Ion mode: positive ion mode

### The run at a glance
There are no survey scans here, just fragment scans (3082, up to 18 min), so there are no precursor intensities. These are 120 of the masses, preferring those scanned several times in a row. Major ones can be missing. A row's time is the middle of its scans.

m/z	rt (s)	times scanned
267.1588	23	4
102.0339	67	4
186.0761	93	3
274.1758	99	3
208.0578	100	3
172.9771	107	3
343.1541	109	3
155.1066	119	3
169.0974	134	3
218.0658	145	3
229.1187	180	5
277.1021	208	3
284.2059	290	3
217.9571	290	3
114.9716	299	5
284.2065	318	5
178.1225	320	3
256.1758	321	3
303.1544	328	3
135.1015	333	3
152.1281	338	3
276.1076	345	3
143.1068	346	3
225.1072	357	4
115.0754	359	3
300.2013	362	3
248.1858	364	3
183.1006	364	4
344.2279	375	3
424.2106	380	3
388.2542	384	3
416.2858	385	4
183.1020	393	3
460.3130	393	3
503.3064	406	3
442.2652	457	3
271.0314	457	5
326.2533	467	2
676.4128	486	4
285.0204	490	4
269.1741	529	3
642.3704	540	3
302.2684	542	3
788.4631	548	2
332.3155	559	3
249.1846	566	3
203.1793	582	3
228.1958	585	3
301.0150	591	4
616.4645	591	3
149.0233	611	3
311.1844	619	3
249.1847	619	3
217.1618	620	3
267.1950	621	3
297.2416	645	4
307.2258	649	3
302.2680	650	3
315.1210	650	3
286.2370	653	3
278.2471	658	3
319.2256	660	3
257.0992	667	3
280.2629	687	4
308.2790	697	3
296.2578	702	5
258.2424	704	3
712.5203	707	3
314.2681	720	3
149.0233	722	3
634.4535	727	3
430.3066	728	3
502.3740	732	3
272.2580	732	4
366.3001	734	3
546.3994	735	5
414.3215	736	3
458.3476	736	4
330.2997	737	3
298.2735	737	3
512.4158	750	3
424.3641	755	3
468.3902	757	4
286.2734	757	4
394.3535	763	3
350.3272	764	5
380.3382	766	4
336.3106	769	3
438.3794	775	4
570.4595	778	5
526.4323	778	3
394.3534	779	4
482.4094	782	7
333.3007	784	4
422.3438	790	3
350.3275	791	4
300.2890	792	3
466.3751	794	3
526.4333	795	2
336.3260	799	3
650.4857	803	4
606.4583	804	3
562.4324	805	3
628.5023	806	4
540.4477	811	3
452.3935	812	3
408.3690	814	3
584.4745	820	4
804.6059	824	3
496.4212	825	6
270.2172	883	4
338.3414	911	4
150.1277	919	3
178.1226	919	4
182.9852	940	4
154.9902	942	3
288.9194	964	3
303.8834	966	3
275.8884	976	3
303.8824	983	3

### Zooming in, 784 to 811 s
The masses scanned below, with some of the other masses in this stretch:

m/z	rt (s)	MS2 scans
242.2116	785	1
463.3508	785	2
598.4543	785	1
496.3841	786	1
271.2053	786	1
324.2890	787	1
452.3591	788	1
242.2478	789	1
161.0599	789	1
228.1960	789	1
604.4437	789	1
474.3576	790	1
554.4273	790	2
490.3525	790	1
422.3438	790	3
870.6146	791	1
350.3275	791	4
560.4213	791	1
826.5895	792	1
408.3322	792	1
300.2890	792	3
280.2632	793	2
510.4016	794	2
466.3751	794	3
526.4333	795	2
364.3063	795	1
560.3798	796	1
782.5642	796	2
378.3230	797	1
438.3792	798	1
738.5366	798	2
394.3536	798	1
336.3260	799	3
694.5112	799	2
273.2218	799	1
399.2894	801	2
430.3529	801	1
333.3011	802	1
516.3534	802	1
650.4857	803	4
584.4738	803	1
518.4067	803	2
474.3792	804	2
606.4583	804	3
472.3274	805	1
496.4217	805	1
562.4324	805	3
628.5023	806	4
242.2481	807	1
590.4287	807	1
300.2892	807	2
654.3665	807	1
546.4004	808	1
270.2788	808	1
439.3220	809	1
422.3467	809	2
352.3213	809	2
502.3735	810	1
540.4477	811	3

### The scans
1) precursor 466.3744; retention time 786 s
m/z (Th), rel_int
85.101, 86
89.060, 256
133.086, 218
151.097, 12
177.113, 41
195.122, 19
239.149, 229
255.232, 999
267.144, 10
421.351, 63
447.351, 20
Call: Tentatively CCCCCCCCCCCCCC(=O)OCCOCCOCCOCCOCCO or a related isomer (C24H48O7, [M+NH4]+). Estimated probability 0.51.
Peaks:
  85.101 C6H13+
  239.149 C10H23O6+
  255.232 C16H31O2+
  421.351 C23H49O6+ (loss of CH3NO)
Chance of each structure for C24H48O7 [M+NH4]+:
  30% CCCCCCCCCCCCCC(=O)OCCOCCOCCOCCOCCO
  70% not listed

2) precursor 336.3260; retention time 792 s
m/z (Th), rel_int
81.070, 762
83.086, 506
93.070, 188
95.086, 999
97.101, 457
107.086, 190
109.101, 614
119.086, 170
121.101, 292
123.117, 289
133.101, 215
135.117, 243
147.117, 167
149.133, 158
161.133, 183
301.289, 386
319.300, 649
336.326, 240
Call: Ion C22H42NO+, likely [M+H]+ of C22H41NO; structure open. Estimated probability 0.95.
Peaks:
  81.070 C6H9+
  83.086 C6H11+
  93.070 C7H9+
  95.086 C7H11+
  97.101 C7H13+
  107.086 C8H11+
  109.101 C8H13+
  119.086 C9H11+
  121.101 C9H13+
  123.117 C9H15+
  133.101 C10H13+
  135.117 C10H15+
  147.117 C11H15+
  149.133 C11H17+ (loss of C11H25NO)
  161.133 C12H17+
  301.289 C22H37+ (loss of H2O + NH3)
  319.300 C22H39O+ (loss of NH3)
  336.326 precursor

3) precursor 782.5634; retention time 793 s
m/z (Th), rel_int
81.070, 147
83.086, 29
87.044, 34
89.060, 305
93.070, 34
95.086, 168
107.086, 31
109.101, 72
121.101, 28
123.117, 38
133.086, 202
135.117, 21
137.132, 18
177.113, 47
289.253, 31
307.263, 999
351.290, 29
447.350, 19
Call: Ion C40H80NO13+, likely [M+NH4]+ of C40H76O13; structure open. Estimated probability 0.80.
Peaks:
  81.070 C6H9+
  89.060 C4H9O2+
  95.086 C7H11+
  109.101 C8H13+
  133.086 C6H13O3+
  177.113 C8H17O4+
  307.263 C20H35O2+
Chance of each structure for C40H76O13 [M+NH4]+:
  20% CCCCCC=CCC=CCCCCCCCC(=O)OCCOCCOCCOCCOCCOCCOCCOCCOCCOCCOCCO (in silico)
  80% not listed

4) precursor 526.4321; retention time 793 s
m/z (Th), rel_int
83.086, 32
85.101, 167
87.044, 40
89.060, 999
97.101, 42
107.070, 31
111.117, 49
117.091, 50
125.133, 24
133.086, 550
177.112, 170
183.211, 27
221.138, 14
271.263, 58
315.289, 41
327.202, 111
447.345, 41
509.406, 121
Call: Ion C27H60NO8+, likely [M+NH4]+ of C27H56O8; structure open. Estimated probability 0.96. Likely class: Organooxygen compounds.
Peaks:
  85.101 C6H13+
  87.044 C4H7O2+
  97.101 C7H13+
  111.117 C8H15+
  117.091 C6H13O2+
  271.263 C17H35O2+
  327.202 C14H31O8+ (loss of C13H29N)
  509.406 C27H57O8+ (loss of NH3)
Chance of each structure for C27H56O8 [M+NH4]+:
  19% CCCCCCCCCCCCCOCCOCCOCCOCCOCCOCCOCCO
  10% CCCCCCCCCCCC(C)OCCOCCOCCOCCOCCOCCOCCO (in silico)
  71% not listed

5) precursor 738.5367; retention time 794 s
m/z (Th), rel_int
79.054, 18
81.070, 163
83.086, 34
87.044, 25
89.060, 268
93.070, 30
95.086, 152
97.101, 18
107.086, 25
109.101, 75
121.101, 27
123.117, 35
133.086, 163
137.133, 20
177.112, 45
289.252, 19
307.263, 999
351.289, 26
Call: Tentatively CCCCCC=CCC=CCCCCCCCC(=O)OCCOCCOCCOCCOCCOCCOCCOCCOCCOCCO or a related isomer (C38H72O12, [M+NH4]+). Estimated probability 0.66.
Peaks:
  81.070 C6H9+
  89.060 C4H9O2+
  95.086 C7H11+
  109.101 C8H13+
  133.086 C6H13O3+
  177.112 C8H17O4+
  307.263 C20H35O2+

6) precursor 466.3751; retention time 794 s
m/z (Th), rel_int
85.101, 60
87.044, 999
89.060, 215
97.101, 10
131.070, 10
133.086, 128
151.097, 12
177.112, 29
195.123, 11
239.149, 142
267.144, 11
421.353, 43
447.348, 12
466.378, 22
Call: Ion C24H52NO7+, likely [M+NH4]+ of C24H48O7; structure open. Estimated probability 0.85. Likely class: Carboxylic acids and derivatives.
Peaks:
  85.101 C6H13+
  87.044 C4H7O2+
  239.149 C10H23O6+
  421.353 C23H49O6+ (loss of CH3NO)
  466.378 precursor

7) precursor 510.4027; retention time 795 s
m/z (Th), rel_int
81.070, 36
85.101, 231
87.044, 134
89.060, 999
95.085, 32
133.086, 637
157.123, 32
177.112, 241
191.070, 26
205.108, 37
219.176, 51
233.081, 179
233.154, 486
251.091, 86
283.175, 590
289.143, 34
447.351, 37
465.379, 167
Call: Tentative composition C26H56NO8+. Estimated probability 0.51.
Peaks:
  85.101 C6H13+
  87.044 C4H7O2+
  89.060 C4H9O2+
  133.086 C6H13O3+
  177.112 C8H17O4+
  219.176 C15H23O+
  233.154 C15H21O2+
  283.175 C12H27O7+
  465.379 C25H53O7+ (loss of CH3NO)

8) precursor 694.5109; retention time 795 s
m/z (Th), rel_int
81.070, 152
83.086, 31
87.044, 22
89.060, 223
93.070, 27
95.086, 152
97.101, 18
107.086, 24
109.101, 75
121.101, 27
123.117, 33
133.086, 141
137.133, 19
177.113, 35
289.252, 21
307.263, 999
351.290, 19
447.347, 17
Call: Ion C36H72NO11+, likely [M+NH4]+ of C36H68O11; structure open. Estimated probability 0.93. Likely class: Fatty Acyls.
Peaks:
  81.070 C6H9+
  89.060 C4H9O2+
  95.086 C7H11+
  109.101 C8H13+
  133.086 C6H13O3+
  307.263 C20H35O2+
Chance of each structure for C36H68O11 [M+NH4]+:
  22% CCCCCC=CCC=CCCCCCCCC(=O)OCCOCCOCCOCCOCCOCCOCCOCCOCCO (in silico)
  78% not listed

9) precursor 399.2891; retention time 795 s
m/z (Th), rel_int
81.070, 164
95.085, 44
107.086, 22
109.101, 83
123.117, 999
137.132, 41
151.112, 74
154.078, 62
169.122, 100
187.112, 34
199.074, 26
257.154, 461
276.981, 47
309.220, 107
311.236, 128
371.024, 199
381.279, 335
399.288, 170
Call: Ion formula C26H39O3+; adduct and structure open. Estimated probability 0.99.
Peaks:
  81.070 C6H9+
  95.085 C7H11+
  109.101 C8H13+
  123.117 C9H15+
  137.132 C10H17+
  151.112 C10H15O+
  169.122 C10H17O2+
  257.154 C17H21O2+ (loss of C9H18O)
  309.220 C22H29O+ (loss of C4H10O2)
  311.236 C22H31O+ (loss of C4H8O2)
  381.279 C26H37O2+ (loss of H2O)
  399.288 precursor

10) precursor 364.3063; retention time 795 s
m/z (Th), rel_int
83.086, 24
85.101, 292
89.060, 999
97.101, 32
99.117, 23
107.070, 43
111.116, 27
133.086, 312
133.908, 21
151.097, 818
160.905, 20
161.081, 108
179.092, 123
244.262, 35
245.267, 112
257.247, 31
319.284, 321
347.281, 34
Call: Tentatively 2-[2-(2-dodecoxyethoxy)ethoxy]ethyl formate, CCCCCCCCCCCCOCCOCCOCCOC=O or a related isomer (C19H38O5, [M+NH4]+). Estimated probability 0.60.
Peaks:
  85.101 C6H13+
  107.070 C4H11O3+
  151.097 C6H15O4+
  161.081 C7H13O4+
  179.092 C7H15O5+ (loss of C12H27N)
  319.284 C18H39O4+ (loss of CH3NO)

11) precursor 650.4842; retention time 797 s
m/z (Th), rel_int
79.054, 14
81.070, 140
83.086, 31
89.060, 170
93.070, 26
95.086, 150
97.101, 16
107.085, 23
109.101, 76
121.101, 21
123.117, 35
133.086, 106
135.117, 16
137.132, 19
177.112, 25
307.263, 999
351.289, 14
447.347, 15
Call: Ion C34H68NO10+, likely [M+NH4]+ of C34H64O10; structure open. Estimated probability 0.94. Likely class: Fatty Acyls.
Peaks:
  81.070 C6H9+
  95.086 C7H11+
  109.101 C8H13+
  307.263 C20H35O2+
Chance of each structure for C34H64O10 [M+NH4]+:
  19% CCCCCC=CCC=CCCCCCCCC(=O)OCCOCCOCCOCCOCCOCCOCCOCCO (in silico)
  81% not listed

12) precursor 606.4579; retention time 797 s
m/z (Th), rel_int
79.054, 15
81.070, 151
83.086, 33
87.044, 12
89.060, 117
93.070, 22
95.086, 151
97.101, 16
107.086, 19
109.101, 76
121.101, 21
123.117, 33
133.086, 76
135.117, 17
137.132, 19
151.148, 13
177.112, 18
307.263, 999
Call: Ion C32H64NO9+, likely [M+NH4]+ of C32H60O9; structure open. Estimated probability 0.90. Likely class: Fatty Acyls.
Peaks:
  81.070 C6H9+
  95.086 C7H11+
  109.101 C8H13+
  307.263 C20H35O2+
Chance of each structure for C32H60O9 [M+NH4]+:
  18% CCCCCC=CCC=CCCCCCCCC(=O)OCCOCCOCCOCCOCCOCCOCCO (in silico)
  82% not listed

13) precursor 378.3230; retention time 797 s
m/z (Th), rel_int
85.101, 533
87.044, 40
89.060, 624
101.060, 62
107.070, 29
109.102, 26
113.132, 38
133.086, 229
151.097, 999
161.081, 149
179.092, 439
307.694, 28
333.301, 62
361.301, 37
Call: Ion C20H44NO5+, likely [M+NH4]+ of C20H40O5; structure open. Estimated probability 0.96.
Peaks:
  85.101 C6H13+
  87.044 C4H7O2+
  101.060 C5H9O2+
  151.097 C6H15O4+
  161.081 C7H13O4+
  179.092 C7H15O5+ (loss of C13H29N)
  333.301 C19H41O4+ (loss of CH3NO)
Chance of each structure for C20H40O5 [M+NH4]+:
  18% CCCCCCCCCCCCCOCCOCCOCCOC=O (in silico)
  82% not listed

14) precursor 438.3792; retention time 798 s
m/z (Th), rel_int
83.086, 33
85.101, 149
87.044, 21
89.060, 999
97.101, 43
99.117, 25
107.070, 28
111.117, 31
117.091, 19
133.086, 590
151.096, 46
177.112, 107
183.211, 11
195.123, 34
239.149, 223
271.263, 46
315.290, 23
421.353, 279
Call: Ion C23H52NO6+, likely [M+NH4]+ of C23H48O6; structure open. Estimated probability 0.99. Likely class: Organooxygen compounds.
Peaks:
  85.101 C6H13+
  97.101 C7H13+
  151.096 C6H15O4+
  239.149 C10H23O6+ (loss of C13H29N)
  421.353 C23H49O6+ (loss of NH3)

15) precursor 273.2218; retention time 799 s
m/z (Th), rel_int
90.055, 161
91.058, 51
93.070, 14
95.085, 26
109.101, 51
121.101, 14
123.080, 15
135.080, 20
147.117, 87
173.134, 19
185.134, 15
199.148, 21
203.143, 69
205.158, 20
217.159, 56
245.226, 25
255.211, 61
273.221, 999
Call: Tentative composition C19H29O+. Estimated probability 0.86.
Peaks:
  93.070 C7H9+ (loss of C12H20O)
  95.085 C7H11+ (loss of C12H18O)
  109.101 C8H13+ (loss of C11H16O)
  121.101 C9H13+ (loss of C10H16O)
  123.080 C8H11O+ (loss of C11H18)
  135.080 C9H11O+ (loss of C10H18)
  147.117 C11H15+ (loss of C8H14O)
  173.134 C13H17+ (loss of C6H12O)
  199.148 C15H19+ (loss of C4H10O)
  203.143 C14H19O+ (loss of C5H10)
  205.158 C14H21O+ (loss of C5H8)
  217.159 C15H21O+ (loss of C4H8)
  245.226 C18H29+ (loss of CO)
  255.211 C19H27+ (loss of H2O)
  273.221 precursor

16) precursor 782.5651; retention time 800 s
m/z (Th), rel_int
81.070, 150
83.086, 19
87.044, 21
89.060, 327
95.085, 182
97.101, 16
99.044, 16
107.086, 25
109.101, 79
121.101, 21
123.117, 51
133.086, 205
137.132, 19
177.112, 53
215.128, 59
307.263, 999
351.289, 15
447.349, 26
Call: Ion C40H80NO13+, likely [M+NH4]+ of C40H76O13; structure open. Estimated probability 0.79.
Peaks:
  81.070 C6H9+
  89.060 C4H9O2+
  95.085 C7H11+
  109.101 C8H13+
  123.117 C9H15+
  133.086 C6H13O3+
  177.112 C8H17O4+
  215.128 C11H19O4+
  307.263 C20H35O2+
Chance of each structure for C40H76O13 [M+NH4]+:
  20% CCCCCC=CCC=CCCCCCCCC(=O)OCCOCCOCCOCCOCCOCCOCCOCCOCCOCCOCCO (in silico)
  80% not listed

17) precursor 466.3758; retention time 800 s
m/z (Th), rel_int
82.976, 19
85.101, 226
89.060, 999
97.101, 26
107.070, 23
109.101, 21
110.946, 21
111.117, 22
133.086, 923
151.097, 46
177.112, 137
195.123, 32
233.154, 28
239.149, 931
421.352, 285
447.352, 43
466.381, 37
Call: Ion C24H52NO7+, likely [M+NH4]+ of C24H48O7; structure open. Estimated probability 0.96. Likely class: Carboxylic acids and derivatives.
Peaks:
  85.101 C6H13+
  151.097 C6H15O4+
  239.149 C10H23O6+
  421.352 C23H49O6+ (loss of CH3NO)

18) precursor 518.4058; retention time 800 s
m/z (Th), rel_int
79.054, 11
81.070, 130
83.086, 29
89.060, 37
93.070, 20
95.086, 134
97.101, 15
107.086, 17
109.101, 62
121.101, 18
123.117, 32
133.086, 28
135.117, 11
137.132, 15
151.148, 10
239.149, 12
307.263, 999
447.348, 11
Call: Ion C28H56NO7+, likely [M+NH4]+ of C28H52O7; structure open. Some main peaks are unassigned, so the spectrum may be mixed.

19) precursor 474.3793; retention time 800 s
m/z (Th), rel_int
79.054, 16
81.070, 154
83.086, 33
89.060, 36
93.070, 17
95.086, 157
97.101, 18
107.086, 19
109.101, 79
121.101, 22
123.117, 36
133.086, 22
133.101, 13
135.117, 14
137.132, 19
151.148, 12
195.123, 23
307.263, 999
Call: Ion C26H52NO6+, likely [M+NH4]+ of C26H48O6; structure open. Some main peaks are unassigned, so the spectrum may be mixed.

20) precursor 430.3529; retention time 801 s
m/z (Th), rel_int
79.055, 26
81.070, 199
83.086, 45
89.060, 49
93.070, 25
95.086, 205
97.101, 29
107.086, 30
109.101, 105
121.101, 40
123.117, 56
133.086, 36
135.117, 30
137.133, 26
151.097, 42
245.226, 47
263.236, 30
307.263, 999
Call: Ion formula C24H48NO5+; adduct and structure open. Some main peaks are unassigned, so the spectrum may be mixed.

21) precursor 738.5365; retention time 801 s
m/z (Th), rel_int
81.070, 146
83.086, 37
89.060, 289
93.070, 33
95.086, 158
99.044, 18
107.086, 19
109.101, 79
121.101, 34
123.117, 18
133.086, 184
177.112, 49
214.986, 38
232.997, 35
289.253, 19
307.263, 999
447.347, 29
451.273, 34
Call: Tentatively CCCCCC=CCC=CCCCCCCCC(=O)OCCOCCOCCOCCOCCOCCOCCOCCOCCOCCO or a related isomer (C38H72O12, [M+NH4]+). Estimated probability 0.65.
Peaks:
  81.070 C6H9+
  89.060 C4H9O2+
  95.086 C7H11+
  109.101 C8H13+
  133.086 C6H13O3+
  177.112 C8H17O4+
  307.263 C20H35O2+

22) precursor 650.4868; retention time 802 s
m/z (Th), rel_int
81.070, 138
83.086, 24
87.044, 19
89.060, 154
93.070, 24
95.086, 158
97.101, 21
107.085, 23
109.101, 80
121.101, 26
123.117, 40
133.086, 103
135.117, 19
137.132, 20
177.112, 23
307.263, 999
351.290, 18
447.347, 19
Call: Ion C34H68NO10+, likely [M+NH4]+ of C34H64O10; structure open. Estimated probability 0.94. Likely class: Fatty Acyls.
Peaks:
  81.070 C6H9+
  95.086 C7H11+
  109.101 C8H13+
  123.117 C9H15+
  307.263 C20H35O2+
Chance of each structure for C34H64O10 [M+NH4]+:
  19% CCCCCC=CCC=CCCCCCCCC(=O)OCCOCCOCCOCCOCCOCCOCCOCCO (in silico)
  81% not listed

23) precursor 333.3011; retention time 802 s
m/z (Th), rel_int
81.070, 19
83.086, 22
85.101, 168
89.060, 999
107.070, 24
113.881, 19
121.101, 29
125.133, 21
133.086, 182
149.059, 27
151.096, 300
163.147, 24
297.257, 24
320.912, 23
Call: Tentatively 2-[2-(2-tridecoxyethoxy)ethoxy]ethanol, CCCCCCCCCCCCCOCCOCCOCCO or a related isomer (C19H40O4, [M+H]+). Estimated probability 0.61.
Peaks:
  85.101 C6H13+
  151.096 C6H15O4+ (loss of C13H26)

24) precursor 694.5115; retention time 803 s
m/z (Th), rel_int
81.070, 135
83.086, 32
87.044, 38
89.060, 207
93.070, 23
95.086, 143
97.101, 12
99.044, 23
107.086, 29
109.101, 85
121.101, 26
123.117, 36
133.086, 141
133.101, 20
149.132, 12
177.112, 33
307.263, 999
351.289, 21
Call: Ion C36H72NO11+, likely [M+NH4]+ of C36H68O11; structure open. Estimated probability 0.93.
Peaks:
  81.070 C6H9+
  89.060 C4H9O2+
  95.086 C7H11+
  109.101 C8H13+
  133.086 C6H13O3+
  307.263 C20H35O2+
Chance of each structure for C36H68O11 [M+NH4]+:
  22% CCCCCC=CCC=CCCCCCCCC(=O)OCCOCCOCCOCCOCCOCCOCCOCCOCCO (in silico)
  78% not listed

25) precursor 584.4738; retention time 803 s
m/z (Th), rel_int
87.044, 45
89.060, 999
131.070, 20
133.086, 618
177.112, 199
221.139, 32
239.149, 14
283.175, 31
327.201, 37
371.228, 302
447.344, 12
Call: Tentatively CCCCCCCCCCCCCCOCCOCCOCCOCCOCCOCCOCCOCCO or a related isomer (C30H62O9, [M+NH4]+). Estimated probability 0.63. Likely class: Organooxygen compounds.
Peaks:
  87.044 C4H7O2+
  89.060 C4H9O2+
  133.086 C6H13O3+
  177.112 C8H17O4+
  371.228 C16H35O9+

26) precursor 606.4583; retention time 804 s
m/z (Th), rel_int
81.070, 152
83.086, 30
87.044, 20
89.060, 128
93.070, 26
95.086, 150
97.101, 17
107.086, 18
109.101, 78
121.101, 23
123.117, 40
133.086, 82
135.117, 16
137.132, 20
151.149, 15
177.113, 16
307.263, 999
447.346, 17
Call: Ion C32H64NO9+, likely [M+NH4]+ of C32H60O9; structure open. Estimated probability 0.90.
Peaks:
  81.070 C6H9+
  95.086 C7H11+
  109.101 C8H13+
  123.117 C9H15+
  307.263 C20H35O2+
Chance of each structure for C32H60O9 [M+NH4]+:
  18% CCCCCC=CCC=CCCCCCCCC(=O)OCCOCCOCCOCCOCCOCCOCCO (in silico)
  82% not listed

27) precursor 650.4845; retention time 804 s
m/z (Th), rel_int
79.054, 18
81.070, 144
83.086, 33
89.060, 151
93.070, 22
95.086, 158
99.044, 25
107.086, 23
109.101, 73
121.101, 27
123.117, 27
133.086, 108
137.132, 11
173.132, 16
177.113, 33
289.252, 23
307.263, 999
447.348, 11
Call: Ion C34H68NO10+, likely [M+NH4]+ of C34H64O10; structure open. Estimated probability 0.94. Likely class: Fatty Acyls.
Peaks:
  81.070 C6H9+
  95.086 C7H11+
  109.101 C8H13+
  307.263 C20H35O2+
Chance of each structure for C34H64O10 [M+NH4]+:
  19% CCCCCC=CCC=CCCCCCCCC(=O)OCCOCCOCCOCCOCCOCCOCCOCCO (in silico)
  81% not listed

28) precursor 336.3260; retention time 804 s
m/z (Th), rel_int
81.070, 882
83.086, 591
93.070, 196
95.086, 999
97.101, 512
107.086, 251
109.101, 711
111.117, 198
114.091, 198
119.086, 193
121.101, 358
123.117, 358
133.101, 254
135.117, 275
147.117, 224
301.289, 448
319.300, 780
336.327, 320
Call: Ion C22H42NO+, likely [M+H]+ of C22H41NO; structure open. Estimated probability 0.95.
Peaks:
  81.070 C6H9+
  83.086 C6H11+
  93.070 C7H9+
  95.086 C7H11+
  97.101 C7H13+
  107.086 C8H11+
  109.101 C8H13+
  111.117 C8H15+
  114.091 C6H12NO+
  119.086 C9H11+
  121.101 C9H13+
  123.117 C9H15+
  133.101 C10H13+
  135.117 C10H15+
  147.117 C11H15+
  301.289 C22H37+ (loss of H2O + NH3)
  319.300 C22H39O+ (loss of NH3)
  336.327 precursor

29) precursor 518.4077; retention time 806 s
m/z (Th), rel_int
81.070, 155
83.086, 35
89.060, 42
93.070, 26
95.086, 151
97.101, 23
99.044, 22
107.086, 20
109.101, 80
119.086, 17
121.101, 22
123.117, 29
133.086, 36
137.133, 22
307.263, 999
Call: Ion C28H56NO7+, likely [M+NH4]+ of C28H52O7; structure open. Some main peaks are unassigned, so the spectrum may be mixed.

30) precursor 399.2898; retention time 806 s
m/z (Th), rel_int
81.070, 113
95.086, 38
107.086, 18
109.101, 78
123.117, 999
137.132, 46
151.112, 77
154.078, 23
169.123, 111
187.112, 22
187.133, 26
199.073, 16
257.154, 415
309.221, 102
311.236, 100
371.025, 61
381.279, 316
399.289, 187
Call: Ion formula C26H39O3+; adduct and structure open. Estimated probability 0.99.
Peaks:
  81.070 C6H9+
  109.101 C8H13+
  123.117 C9H15+
  137.132 C10H17+
  151.112 C10H15O+
  169.123 C10H17O2+
  257.154 C17H21O2+ (loss of C9H18O)
  309.221 C22H29O+ (loss of C4H10O2)
  311.236 C22H31O+ (loss of C4H8O2)
  381.279 C26H37O2+ (loss of H2O)
  399.289 precursor

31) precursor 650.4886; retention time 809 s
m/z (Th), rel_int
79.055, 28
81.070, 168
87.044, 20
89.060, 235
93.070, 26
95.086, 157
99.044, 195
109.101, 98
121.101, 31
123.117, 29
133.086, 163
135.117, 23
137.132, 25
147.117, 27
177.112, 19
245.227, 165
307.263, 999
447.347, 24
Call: Ion C34H68NO10+, likely [M+NH4]+ of C34H64O10; structure open. Estimated probability 0.92. Likely class: Fatty Acyls.
Peaks:
  81.070 C6H9+
  95.086 C7H11+
  99.044 C5H7O2+
  109.101 C8H13+
  245.227 C18H29+
  307.263 C20H35O2+
Chance of each structure for C34H64O10 [M+NH4]+:
  19% CCCCCC=CCC=CCCCCCCCC(=O)OCCOCCOCCOCCOCCOCCOCCOCCO (in silico)
  81% not listed

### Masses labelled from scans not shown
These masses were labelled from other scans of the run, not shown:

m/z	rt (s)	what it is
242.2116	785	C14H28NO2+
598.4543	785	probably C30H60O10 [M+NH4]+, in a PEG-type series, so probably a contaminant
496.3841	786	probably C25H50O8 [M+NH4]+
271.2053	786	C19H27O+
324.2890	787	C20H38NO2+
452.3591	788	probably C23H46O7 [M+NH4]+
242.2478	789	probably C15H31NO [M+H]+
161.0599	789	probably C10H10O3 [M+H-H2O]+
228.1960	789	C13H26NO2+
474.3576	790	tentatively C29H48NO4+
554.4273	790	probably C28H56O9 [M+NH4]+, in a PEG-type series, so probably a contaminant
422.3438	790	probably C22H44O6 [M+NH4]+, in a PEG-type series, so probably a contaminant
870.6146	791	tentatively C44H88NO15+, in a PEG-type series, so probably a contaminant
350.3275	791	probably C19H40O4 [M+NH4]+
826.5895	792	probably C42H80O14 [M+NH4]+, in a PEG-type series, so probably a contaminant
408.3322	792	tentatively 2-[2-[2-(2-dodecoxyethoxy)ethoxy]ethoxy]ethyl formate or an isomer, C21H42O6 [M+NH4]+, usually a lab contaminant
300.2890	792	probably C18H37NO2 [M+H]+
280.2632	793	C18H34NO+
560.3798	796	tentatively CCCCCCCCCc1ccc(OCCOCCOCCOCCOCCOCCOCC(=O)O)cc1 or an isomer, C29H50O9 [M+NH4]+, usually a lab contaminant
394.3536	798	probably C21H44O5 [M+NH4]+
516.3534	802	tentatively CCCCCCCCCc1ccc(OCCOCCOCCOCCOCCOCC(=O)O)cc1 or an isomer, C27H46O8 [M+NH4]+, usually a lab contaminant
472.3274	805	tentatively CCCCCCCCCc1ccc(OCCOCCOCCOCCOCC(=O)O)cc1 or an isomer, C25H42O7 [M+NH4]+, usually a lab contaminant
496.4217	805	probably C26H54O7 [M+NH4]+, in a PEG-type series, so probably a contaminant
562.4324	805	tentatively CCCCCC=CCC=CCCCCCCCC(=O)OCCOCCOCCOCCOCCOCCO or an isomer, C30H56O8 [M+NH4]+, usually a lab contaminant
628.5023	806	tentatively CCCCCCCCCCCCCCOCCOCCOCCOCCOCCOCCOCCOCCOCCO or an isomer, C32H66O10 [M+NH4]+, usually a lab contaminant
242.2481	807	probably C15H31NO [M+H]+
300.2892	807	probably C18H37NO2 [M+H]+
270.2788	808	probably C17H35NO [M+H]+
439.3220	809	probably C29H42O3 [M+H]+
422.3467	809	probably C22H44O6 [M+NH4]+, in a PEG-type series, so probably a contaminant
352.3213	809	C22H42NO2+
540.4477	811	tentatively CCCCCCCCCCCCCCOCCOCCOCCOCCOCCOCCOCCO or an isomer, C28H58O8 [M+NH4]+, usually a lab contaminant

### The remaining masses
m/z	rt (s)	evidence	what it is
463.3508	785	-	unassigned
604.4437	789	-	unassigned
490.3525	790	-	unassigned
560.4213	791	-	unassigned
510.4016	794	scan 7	tentatively C26H56NO8+, in a PEG-type series, so probably a contaminant
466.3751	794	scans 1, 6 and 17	tentatively CCCCCCCCCCCCCC(=O)OCCOCCOCCOCCOCCO or an isomer, C24H48O7 [M+NH4]+, usually a lab contaminant
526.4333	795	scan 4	probably C27H56O8 [M+NH4]+
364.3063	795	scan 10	tentatively 2-[2-(2-dodecoxyethoxy)ethoxy]ethyl formate or an isomer, C19H38O5 [M+NH4]+, usually a lab contaminant
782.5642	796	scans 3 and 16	probably C40H76O13 [M+NH4]+, in a PEG-type series, so probably a contaminant
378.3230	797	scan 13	probably C20H40O5 [M+NH4]+, in a PEG-type series, so probably a contaminant
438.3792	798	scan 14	probably C23H48O6 [M+NH4]+
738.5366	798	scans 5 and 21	tentatively CCCCCC=CCC=CCCCCCCCC(=O)OCCOCCOCCOCCOCCOCCOCCOCCOCCOCCO or an isomer, C38H72O12 [M+NH4]+, usually a lab contaminant
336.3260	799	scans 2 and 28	probably C22H41NO [M+H]+
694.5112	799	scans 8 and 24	probably C36H68O11 [M+NH4]+, in a PEG-type series, so probably a contaminant
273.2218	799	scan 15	tentatively C19H29O+
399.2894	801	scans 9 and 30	C26H39O3+
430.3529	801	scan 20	probably C24H48NO5+ (the spectrum may be mixed), in a PEG-type series, so probably a contaminant
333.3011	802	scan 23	tentatively 2-[2-(2-tridecoxyethoxy)ethoxy]ethanol or an isomer, C19H40O4 [M+H]+, usually a lab contaminant
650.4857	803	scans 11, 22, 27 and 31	probably C34H64O10 [M+NH4]+, in a PEG-type series, so probably a contaminant
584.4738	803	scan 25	tentatively CCCCCCCCCCCCCCOCCOCCOCCOCCOCCOCCOCCOCCO or an isomer, C30H62O9 [M+NH4]+, usually a lab contaminant
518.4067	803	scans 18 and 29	probably C28H52O7 [M+NH4]+ (the spectrum may be mixed), in a PEG-type series, so probably a contaminant
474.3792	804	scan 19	probably C26H48O6 [M+NH4]+ (the spectrum may be mixed), in a PEG-type series, so probably a contaminant
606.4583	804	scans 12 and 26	probably C32H60O9 [M+NH4]+, in a PEG-type series, so probably a contaminant
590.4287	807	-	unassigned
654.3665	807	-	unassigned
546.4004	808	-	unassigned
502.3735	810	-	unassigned